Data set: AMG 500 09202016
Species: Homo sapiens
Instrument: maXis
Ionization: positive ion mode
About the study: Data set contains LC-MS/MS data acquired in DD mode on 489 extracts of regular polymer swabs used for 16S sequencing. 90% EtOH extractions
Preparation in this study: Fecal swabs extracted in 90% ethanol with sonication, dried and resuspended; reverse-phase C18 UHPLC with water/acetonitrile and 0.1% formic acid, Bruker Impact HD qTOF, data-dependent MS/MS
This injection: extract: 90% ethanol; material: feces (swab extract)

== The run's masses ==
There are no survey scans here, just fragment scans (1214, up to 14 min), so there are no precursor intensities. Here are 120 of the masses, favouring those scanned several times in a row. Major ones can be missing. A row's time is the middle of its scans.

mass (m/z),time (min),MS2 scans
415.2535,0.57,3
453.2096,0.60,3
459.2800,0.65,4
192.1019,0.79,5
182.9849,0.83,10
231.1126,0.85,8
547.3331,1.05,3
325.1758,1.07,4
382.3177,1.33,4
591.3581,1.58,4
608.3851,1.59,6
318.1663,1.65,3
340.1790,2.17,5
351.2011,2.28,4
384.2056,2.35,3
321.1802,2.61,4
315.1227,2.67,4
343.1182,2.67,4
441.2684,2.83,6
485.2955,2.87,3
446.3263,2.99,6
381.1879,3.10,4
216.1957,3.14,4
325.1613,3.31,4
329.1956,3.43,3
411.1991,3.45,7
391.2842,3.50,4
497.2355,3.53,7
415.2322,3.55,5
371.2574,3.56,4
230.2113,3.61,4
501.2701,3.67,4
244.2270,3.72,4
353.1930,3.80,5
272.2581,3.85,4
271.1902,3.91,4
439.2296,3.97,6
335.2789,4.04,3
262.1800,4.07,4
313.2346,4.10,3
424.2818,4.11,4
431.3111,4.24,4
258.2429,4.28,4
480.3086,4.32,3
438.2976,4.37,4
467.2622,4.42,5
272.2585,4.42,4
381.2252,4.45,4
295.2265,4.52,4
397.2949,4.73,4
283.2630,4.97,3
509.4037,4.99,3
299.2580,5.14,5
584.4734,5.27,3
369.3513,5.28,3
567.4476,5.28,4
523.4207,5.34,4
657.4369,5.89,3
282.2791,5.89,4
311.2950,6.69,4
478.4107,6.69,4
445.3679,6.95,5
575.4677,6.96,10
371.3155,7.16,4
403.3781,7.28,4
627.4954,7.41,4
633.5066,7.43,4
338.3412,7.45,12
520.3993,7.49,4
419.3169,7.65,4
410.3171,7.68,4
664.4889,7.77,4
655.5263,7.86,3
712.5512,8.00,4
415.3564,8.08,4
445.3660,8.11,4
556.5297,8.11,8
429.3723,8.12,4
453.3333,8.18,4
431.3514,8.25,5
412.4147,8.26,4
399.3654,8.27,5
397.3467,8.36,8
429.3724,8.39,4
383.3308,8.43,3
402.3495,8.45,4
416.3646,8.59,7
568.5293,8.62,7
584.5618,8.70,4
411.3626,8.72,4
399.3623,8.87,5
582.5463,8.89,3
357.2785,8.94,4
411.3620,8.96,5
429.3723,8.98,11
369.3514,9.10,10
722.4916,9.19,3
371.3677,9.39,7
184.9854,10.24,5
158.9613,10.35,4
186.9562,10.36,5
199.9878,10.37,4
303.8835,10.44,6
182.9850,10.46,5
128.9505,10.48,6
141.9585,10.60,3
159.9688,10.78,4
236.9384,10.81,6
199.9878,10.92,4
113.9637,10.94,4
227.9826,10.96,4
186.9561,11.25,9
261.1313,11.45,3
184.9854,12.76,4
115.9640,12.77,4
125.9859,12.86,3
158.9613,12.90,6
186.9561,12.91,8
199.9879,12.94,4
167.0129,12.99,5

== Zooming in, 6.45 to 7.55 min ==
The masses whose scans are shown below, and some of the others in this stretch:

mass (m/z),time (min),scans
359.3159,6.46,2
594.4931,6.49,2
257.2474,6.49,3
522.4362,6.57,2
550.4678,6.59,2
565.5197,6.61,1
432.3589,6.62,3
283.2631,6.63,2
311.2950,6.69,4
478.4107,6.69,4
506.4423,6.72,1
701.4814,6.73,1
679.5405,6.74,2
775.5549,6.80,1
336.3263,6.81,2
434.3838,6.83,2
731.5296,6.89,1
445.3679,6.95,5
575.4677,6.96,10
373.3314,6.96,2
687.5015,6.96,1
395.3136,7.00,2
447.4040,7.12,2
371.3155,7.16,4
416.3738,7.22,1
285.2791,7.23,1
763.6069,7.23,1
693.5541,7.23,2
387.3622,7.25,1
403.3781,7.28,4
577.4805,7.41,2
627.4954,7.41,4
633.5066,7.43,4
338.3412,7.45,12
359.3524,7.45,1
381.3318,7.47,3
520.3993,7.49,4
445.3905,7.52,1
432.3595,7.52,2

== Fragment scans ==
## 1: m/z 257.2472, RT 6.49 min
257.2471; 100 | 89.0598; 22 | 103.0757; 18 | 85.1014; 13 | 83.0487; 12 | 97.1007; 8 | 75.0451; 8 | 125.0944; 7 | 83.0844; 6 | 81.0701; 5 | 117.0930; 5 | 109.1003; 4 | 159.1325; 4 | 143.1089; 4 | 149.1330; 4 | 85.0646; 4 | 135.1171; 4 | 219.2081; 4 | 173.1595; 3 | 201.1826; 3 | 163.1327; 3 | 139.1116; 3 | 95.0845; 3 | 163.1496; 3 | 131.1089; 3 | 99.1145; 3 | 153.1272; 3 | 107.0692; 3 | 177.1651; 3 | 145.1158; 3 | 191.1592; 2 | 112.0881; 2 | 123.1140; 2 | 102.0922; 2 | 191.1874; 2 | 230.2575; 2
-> Ion formula C16H33O2+; adduct and structure open. Confidence 1.00. Class: Fatty Acyls.
Chance of each structure for C16H32O2 [M+H]+: Methyl pentadecanoate, CCCCCCCCCCCCCCC(=O)OC (25%); not listed (75%)
Peak formulas, by exact mass: 257.2471: precursor; 139.1116: C9H15O+; 135.1171: C10H15+; 109.1003: C8H13+; 103.0757: C5H11O2+; 97.1007: C7H13+; 95.0845: C7H11+; 85.1014: C6H13+; 85.0646: C5H9O+; 83.0844: C6H11+; 83.0487: C5H7O+; 81.0701: C6H9+

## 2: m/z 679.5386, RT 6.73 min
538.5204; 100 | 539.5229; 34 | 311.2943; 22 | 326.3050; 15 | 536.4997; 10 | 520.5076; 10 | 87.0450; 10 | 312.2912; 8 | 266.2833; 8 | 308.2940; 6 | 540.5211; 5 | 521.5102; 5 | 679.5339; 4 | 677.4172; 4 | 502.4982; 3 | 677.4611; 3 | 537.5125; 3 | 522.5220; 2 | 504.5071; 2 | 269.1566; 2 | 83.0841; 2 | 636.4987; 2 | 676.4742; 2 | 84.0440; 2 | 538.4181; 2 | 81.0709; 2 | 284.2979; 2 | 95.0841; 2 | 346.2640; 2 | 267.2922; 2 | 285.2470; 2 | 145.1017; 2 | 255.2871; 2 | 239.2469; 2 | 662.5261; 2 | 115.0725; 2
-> [M+H]+ of PE-Cer 34:0;O3, C36H75N2O7P. Confidence 0.93.
Peak formulas, by exact mass: 679.5339: precursor; 538.5204: C34H68NO3+; 520.5076: C34H66NO2+; 326.3050: C20H40NO2+; 311.2943: C20H39O2+; 308.2940: C20H38NO+; 266.2833: C18H36N+

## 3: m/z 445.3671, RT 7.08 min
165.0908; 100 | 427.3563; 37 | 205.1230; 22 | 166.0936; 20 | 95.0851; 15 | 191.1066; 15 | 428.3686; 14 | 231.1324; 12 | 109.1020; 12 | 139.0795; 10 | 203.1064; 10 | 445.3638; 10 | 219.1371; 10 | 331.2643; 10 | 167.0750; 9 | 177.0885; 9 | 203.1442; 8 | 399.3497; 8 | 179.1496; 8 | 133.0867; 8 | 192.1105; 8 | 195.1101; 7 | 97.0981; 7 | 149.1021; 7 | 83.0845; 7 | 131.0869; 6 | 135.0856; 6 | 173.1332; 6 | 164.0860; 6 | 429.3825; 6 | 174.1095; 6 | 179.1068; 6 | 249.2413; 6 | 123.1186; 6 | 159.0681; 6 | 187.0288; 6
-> Ion formula C29H49O3+; adduct and structure open. Confidence 0.99. Class: Prenol lipids.
Peak formulas, by exact mass: 445.3638: precursor; 427.3563: C29H47O2+ (loss of H2O); 331.2643: C22H35O2+; 219.1371: C14H19O2+; 205.1230: C13H17O2+; 203.1064: C13H15O2+; 191.1066: C12H15O2+; 179.1068: C11H15O2+; 173.1332: C13H17+; 165.0908: C10H13O2+; 109.1020: C8H13+; 95.0851: C7H11+; 83.0845: C6H11+

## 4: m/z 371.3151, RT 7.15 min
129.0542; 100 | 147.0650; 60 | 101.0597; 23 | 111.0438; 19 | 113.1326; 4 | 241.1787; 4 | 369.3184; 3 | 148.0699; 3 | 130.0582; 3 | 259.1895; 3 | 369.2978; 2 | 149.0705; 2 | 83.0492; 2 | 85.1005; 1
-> C22H42O4, seen as [M+H]+. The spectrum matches Di(2-ethylhexyl) adipate, CCCCC(CC)COC(=O)CCCCC(=O)OCC(CC)CCCC (MSI level 2). A positional isomer or stereoisomer could give the same spectrum.
Peak formulas, by exact mass: 259.1895: C14H27O4+; 241.1787: C14H25O3+; 147.0650: C6H11O4+; 129.0542: C6H9O3+; 111.0438: C6H7O2+; 101.0597: C5H9O2+

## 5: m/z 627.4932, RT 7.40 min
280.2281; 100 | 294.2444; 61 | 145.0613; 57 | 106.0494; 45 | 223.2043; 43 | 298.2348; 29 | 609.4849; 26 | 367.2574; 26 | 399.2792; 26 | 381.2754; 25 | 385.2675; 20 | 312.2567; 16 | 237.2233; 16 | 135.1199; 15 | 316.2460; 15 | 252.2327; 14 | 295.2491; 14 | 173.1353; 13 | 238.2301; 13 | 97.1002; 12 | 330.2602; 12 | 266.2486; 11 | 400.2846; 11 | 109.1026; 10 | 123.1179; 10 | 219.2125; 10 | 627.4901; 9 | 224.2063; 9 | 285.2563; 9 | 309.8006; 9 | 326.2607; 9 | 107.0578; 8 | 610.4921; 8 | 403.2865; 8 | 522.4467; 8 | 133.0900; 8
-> Ion C35H67N2O7+, likely [M+H]+ of C35H66N2O7; structure open. Confidence 0.96. Class: Carboxylic acids and derivatives.
Chance of each structure for C35H66N2O7 [M+H]+: CCCCCCCCCCCCCCC(=O)OC(CCCCCCC)CCCCCCC(=O)NCC(=O)NC(CO)C(=O)O (7%); NAGlySer 14:0/16:0, CCCCCCCCCCCCCC(=O)OC(CCCCCCCC)CCCCCCC(=O)NCC(=O)NC(CO)C(=O)O (3%); CC(C)CCCCCCCCCCC(=O)OC(CCCCCCCCCCC(C)C)CC(=O)NCC(=O)NC(CO)C(=O)O (in silico) (3%); not listed (87%)
Peak formulas, by exact mass: 627.4901: precursor; 609.4849: C35H65N2O6+ (loss of H2O); 385.2675: C20H37N2O5+; 381.2754: C21H37N2O4+; 367.2574: C20H35N2O4+; 312.2567: C21H32N2+•; 285.2563: C21H33+; 280.2281: C17H30NO2+; 266.2486: C17H32NO+; 252.2327: C16H30NO+; 223.2043: C15H27O+; 145.0613: C5H9N2O3+; 106.0494: C3H8NO3+; 97.1002: C7H13+

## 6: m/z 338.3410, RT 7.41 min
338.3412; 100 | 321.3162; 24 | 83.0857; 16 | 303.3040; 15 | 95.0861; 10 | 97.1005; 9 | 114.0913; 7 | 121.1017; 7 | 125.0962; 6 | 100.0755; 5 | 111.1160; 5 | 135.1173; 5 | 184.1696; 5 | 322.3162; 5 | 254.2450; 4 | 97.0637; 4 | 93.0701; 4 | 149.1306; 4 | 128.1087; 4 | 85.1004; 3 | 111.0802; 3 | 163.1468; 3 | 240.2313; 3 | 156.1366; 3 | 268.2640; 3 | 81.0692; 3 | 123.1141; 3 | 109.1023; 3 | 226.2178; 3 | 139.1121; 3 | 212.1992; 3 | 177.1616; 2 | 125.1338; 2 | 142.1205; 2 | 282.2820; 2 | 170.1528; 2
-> FA 22:1 amide, C22H43NO, [M+H]+ (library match). The chain is known only by its carbons and double bonds.
Peak formulas, by exact mass: 338.3412: precursor; 321.3162: C22H41O+ (loss of NH3); 303.3040: C22H39+ (loss of H2O + NH3); 268.2640: C17H34NO+ (loss of C5H10); 240.2313: C15H30NO+ (loss of C7H14); 184.1696: C11H22NO+; 170.1528: C10H20NO+; 139.1121: C9H15O+; 135.1173: C10H15+; 125.0962: C8H13O+; 121.1017: C9H13+; 114.0913: C6H12NO+; 111.1160: C8H15+; 111.0802: C7H11O+; 100.0755: C5H10NO+; 97.1005: C7H13+; 97.0637: C6H9O+; 95.0861: C7H11+; 93.0701: C7H9+; 85.1004: C6H13+; 83.0857: C6H11+; 81.0692: C6H9+

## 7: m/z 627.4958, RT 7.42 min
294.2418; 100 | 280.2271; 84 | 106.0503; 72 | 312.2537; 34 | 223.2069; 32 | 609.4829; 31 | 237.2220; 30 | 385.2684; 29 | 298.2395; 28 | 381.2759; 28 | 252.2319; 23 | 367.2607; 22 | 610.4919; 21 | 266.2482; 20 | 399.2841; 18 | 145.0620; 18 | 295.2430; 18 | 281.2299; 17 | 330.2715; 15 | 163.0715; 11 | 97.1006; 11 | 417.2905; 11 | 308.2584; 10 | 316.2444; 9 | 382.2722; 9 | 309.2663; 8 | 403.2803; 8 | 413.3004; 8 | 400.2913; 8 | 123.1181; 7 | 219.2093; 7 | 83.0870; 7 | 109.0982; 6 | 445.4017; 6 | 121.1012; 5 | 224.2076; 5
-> Ion C35H67N2O7+, likely [M+H]+ of C35H66N2O7; structure open. Confidence 0.98. Class: Carboxylic acids and derivatives.
Chance of each structure for C35H66N2O7 [M+H]+: CCCCCCCCCCCCCCC(=O)OC(CCCCCCC)CCCCCCC(=O)NCC(=O)NC(CO)C(=O)O (7%); NAGlySer 14:0/16:0, CCCCCCCCCCCCCC(=O)OC(CCCCCCCC)CCCCCCC(=O)NCC(=O)NC(CO)C(=O)O (3%); CC(C)CCCCCCCCCCC(=O)OC(CCCCCCCCCCC(C)C)CC(=O)NCC(=O)NC(CO)C(=O)O (in silico) (3%); not listed (87%)
Peak formulas, by exact mass: 610.4919: C35H66N2O6+•; 609.4829: C35H65N2O6+ (loss of H2O); 445.4017: C30H53O2+; 413.3004: C22H41N2O5+; 403.2803: C20H39N2O6+; 399.2841: C21H39N2O5+; 385.2684: C20H37N2O5+; 381.2759: C21H37N2O4+; 312.2537: C18H34NO3+; 308.2584: C19H34NO2+; 298.2395: C20H30N2+•; 294.2418: C18H32NO2+; 280.2271: C17H30NO2+; 266.2482: C17H32NO+; 252.2319: C16H30NO+; 237.2220: C16H29O+; 219.2093: C16H27+; 163.0715: C5H11N2O4+; 121.1012: C9H13+; 106.0503: C3H8NO3+; 97.1006: C7H13+

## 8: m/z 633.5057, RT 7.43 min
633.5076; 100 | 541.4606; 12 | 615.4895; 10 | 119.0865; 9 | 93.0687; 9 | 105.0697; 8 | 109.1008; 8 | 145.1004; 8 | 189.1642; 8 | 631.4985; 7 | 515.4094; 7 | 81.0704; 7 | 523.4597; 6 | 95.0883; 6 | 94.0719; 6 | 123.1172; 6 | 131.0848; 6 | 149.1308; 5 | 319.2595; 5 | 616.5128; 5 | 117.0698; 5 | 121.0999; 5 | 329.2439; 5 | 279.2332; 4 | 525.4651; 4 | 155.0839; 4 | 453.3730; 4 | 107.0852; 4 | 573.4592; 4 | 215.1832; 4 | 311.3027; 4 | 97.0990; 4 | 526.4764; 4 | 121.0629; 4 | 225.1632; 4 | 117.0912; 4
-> Tentative composition C39H69O6+.

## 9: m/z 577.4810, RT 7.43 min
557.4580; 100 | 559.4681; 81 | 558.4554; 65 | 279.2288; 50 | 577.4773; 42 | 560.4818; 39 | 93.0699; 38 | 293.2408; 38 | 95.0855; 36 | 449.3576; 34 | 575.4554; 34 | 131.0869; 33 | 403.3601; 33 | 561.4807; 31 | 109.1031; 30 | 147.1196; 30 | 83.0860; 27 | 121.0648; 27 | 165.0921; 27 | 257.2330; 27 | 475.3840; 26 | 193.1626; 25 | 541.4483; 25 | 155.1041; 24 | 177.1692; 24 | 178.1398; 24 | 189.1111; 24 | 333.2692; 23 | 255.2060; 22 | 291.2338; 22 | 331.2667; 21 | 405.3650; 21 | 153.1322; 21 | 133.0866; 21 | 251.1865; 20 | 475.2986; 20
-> Tentative composition C36H65O5+. Much of the strong signal is not assigned to this ion.

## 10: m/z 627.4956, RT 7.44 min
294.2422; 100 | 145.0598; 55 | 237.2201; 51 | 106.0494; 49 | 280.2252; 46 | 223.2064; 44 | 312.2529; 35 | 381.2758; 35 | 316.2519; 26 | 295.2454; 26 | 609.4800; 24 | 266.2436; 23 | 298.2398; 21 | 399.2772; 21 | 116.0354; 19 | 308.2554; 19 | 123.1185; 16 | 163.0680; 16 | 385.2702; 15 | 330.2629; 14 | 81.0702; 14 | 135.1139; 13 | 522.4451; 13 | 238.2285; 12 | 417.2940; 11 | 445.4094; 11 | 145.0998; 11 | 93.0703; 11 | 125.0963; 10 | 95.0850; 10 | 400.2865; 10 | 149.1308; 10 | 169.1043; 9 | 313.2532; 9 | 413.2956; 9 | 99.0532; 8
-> Ion C35H67N2O7+, likely [M+H]+ of C35H66N2O7; structure open. Confidence 0.97.
Chance of each structure for C35H66N2O7 [M+H]+: CCCCCCCCCCCCCCC(=O)OC(CCCCCCC)CCCCCCC(=O)NCC(=O)NC(CO)C(=O)O (7%); NAGlySer 14:0/16:0, CCCCCCCCCCCCCC(=O)OC(CCCCCCCC)CCCCCCC(=O)NCC(=O)NC(CO)C(=O)O (3%); CC(C)CCCCCCCCCCC(=O)OC(CCCCCCCCCCC(C)C)CC(=O)NCC(=O)NC(CO)C(=O)O (in silico) (3%); not listed (87%)
Peak formulas, by exact mass: 609.4800: C35H65N2O6+ (loss of H2O); 417.2940: C21H41N2O6+; 385.2702: C20H37N2O5+; 381.2758: C21H37N2O4+; 330.2629: C18H36NO4+; 316.2519: C20H32N2O+•; 313.2532: C22H33O+; 312.2529: C18H34NO3+; 298.2398: C20H30N2+•; 294.2422: C18H32NO2+; 280.2252: C17H30NO2+; 237.2201: C16H29O+; 223.2064: C15H27O+; 145.0598: C5H9N2O3+; 125.0963: C8H13O+; 106.0494: C3H8NO3+; 95.0850: C7H11+; 93.0703: C7H9+; 81.0702: C6H9+

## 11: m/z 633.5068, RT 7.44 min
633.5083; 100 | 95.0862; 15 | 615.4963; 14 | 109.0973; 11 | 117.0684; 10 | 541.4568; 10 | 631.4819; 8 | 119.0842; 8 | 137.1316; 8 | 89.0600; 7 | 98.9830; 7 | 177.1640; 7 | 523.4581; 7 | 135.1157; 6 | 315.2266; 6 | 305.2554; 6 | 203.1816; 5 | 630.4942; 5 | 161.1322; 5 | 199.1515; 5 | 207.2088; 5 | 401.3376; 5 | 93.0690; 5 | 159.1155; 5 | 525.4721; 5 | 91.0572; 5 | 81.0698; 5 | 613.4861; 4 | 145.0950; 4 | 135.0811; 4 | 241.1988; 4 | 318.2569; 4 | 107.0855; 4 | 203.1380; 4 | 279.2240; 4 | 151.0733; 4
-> Tentative composition C39H69O6+.

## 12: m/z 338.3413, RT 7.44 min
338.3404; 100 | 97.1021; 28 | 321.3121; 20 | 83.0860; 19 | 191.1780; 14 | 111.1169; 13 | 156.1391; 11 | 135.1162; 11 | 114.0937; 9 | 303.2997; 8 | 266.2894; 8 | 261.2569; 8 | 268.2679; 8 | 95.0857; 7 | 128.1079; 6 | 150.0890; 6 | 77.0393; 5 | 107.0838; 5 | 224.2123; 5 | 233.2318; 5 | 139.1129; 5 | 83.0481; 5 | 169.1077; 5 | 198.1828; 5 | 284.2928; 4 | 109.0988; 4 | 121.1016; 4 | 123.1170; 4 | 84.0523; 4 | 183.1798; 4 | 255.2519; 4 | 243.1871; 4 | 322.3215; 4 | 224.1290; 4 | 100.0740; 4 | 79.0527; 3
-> Ion formula C22H44NO+; adduct and structure open.

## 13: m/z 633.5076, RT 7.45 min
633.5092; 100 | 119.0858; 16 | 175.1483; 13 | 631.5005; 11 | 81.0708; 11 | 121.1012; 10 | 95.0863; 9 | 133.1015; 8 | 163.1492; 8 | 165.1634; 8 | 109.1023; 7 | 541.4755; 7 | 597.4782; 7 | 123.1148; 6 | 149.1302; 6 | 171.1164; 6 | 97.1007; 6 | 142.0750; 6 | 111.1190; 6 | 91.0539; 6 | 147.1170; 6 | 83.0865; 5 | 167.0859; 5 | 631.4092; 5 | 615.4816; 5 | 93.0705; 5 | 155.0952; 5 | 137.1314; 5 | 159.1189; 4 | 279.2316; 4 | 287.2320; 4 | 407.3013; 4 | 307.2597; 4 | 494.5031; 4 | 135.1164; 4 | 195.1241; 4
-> Tentative composition C39H69O6+.

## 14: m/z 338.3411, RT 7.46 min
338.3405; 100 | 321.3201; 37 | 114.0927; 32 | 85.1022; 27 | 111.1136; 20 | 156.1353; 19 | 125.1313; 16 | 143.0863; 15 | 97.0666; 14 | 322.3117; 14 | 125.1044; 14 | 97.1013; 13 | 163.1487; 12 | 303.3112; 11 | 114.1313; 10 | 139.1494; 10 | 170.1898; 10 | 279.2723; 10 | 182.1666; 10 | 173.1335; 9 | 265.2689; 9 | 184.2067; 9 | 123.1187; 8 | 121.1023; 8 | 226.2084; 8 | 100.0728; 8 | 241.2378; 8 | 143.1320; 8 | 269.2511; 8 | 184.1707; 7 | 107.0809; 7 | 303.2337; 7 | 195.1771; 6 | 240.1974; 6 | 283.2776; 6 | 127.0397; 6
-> Tentative composition C22H44NO+.

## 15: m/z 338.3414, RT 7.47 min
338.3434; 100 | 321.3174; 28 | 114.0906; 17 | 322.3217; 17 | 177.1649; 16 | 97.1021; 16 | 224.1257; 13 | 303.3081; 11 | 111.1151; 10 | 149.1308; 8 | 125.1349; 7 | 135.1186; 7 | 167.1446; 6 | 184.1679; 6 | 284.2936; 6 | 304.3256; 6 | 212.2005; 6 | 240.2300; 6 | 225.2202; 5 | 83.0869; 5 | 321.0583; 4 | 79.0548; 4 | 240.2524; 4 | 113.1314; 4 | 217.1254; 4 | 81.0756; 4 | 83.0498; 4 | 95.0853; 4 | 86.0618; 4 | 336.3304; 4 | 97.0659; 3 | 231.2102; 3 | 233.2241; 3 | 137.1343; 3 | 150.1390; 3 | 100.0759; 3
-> Small ions: 100.0759 C5H10NO+, 95.0853 C7H11+, 83.0498 C5H7O+, 79.0548 C6H7+.

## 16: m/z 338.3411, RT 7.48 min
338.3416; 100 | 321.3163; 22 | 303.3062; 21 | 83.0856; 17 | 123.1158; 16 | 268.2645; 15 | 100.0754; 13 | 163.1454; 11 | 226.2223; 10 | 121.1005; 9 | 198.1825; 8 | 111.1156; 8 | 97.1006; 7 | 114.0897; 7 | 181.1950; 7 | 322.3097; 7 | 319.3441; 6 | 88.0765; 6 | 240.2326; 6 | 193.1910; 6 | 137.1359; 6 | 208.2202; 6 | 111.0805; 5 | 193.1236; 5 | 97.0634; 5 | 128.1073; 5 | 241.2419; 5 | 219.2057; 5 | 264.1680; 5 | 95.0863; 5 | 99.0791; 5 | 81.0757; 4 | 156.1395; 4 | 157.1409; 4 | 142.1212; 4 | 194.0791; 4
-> Probably FA 22:1 amide, C22H43NO, as [M+H]+.

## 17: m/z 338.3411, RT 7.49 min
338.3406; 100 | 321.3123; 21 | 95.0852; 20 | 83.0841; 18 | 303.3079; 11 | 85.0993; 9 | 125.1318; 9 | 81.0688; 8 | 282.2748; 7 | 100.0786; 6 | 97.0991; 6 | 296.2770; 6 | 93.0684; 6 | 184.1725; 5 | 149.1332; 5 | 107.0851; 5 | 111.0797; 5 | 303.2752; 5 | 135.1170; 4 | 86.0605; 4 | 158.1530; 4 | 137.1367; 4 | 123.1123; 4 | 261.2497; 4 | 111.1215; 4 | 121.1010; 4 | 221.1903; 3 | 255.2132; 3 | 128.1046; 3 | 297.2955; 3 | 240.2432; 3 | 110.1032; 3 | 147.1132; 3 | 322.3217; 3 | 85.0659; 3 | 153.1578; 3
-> Ion formula C22H44NO+; adduct and structure open.

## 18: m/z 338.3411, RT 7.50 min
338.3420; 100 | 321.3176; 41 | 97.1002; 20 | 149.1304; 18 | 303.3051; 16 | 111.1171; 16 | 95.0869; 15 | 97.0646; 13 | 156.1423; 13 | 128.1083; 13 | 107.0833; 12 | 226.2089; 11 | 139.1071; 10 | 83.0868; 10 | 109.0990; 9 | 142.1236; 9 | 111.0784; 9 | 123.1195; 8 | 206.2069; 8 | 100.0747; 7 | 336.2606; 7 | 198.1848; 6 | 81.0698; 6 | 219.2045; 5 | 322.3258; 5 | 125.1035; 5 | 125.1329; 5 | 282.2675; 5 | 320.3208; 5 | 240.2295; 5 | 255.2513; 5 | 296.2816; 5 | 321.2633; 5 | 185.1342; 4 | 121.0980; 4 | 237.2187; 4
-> Ion formula C22H44NO+; adduct and structure open.

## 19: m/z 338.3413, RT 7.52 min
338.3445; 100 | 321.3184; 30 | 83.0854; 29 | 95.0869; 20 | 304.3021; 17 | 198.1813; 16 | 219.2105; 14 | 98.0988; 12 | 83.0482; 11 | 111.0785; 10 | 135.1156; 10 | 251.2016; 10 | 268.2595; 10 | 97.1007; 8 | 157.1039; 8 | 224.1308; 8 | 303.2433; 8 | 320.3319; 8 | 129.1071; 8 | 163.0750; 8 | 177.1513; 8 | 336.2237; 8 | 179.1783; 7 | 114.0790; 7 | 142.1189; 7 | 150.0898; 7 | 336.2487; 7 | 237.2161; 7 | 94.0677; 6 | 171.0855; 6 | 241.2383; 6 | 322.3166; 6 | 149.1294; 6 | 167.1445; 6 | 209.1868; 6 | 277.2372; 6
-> Precursor loses H2O to 320.3319. Small ions: 97.1007 C7H13+, 83.0854 C6H11+.

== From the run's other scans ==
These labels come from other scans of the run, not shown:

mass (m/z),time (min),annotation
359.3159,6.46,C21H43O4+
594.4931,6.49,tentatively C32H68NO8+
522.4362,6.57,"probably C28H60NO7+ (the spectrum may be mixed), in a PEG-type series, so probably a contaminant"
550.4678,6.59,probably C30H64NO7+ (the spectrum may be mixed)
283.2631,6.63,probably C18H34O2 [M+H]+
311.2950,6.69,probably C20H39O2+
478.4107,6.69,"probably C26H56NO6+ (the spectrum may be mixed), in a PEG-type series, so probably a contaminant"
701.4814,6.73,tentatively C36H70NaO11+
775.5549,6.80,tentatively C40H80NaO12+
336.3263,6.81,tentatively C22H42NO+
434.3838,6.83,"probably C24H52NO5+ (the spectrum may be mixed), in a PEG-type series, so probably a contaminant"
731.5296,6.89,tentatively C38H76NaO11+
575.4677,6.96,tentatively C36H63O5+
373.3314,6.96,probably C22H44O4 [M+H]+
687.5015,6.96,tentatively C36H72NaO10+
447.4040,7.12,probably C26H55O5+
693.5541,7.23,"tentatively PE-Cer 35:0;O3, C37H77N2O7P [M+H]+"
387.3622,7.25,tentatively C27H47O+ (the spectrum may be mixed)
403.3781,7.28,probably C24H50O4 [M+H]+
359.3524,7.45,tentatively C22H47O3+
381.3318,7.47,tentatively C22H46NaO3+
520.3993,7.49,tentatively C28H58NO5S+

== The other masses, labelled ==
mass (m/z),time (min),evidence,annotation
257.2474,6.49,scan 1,C16H33O2+
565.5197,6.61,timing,probably [2M+H]+ of the molecule that gives 283.2631 (C18H34O2)
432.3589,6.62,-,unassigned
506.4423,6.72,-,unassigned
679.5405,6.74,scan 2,"PE-Cer 34:0;O3, C36H75N2O7P [M+H]+"
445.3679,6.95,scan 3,C29H49O3+
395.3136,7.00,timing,probably [M+Na]+ of the molecule that gives 373.3314 (C22H44O4)
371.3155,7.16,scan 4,"putatively Di(2-ethylhexyl) adipate, C22H42O4 [M+H]+, usually a lab contaminant"
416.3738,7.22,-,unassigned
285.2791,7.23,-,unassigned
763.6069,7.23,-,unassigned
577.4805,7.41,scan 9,tentatively C36H65O5+ (the spectrum may be mixed)
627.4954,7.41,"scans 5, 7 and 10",probably C35H66N2O7 [M+H]+
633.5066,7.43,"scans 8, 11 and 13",tentatively C39H69O6+
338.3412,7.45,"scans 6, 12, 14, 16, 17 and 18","putatively FA 22:1 amide, C22H43NO [M+H]+, usually a lab contaminant"
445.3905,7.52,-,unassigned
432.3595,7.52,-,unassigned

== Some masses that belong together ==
- At 6.63 min, 2 masses probably come from one molecule, C18H34O2: 283.2631 [M+H]+ and 565.5197 [2M+H]+.
- At 6.96 min, 2 masses probably come from one molecule, C22H44O4: 373.3314 [M+H]+ and 395.3136 [M+Na]+.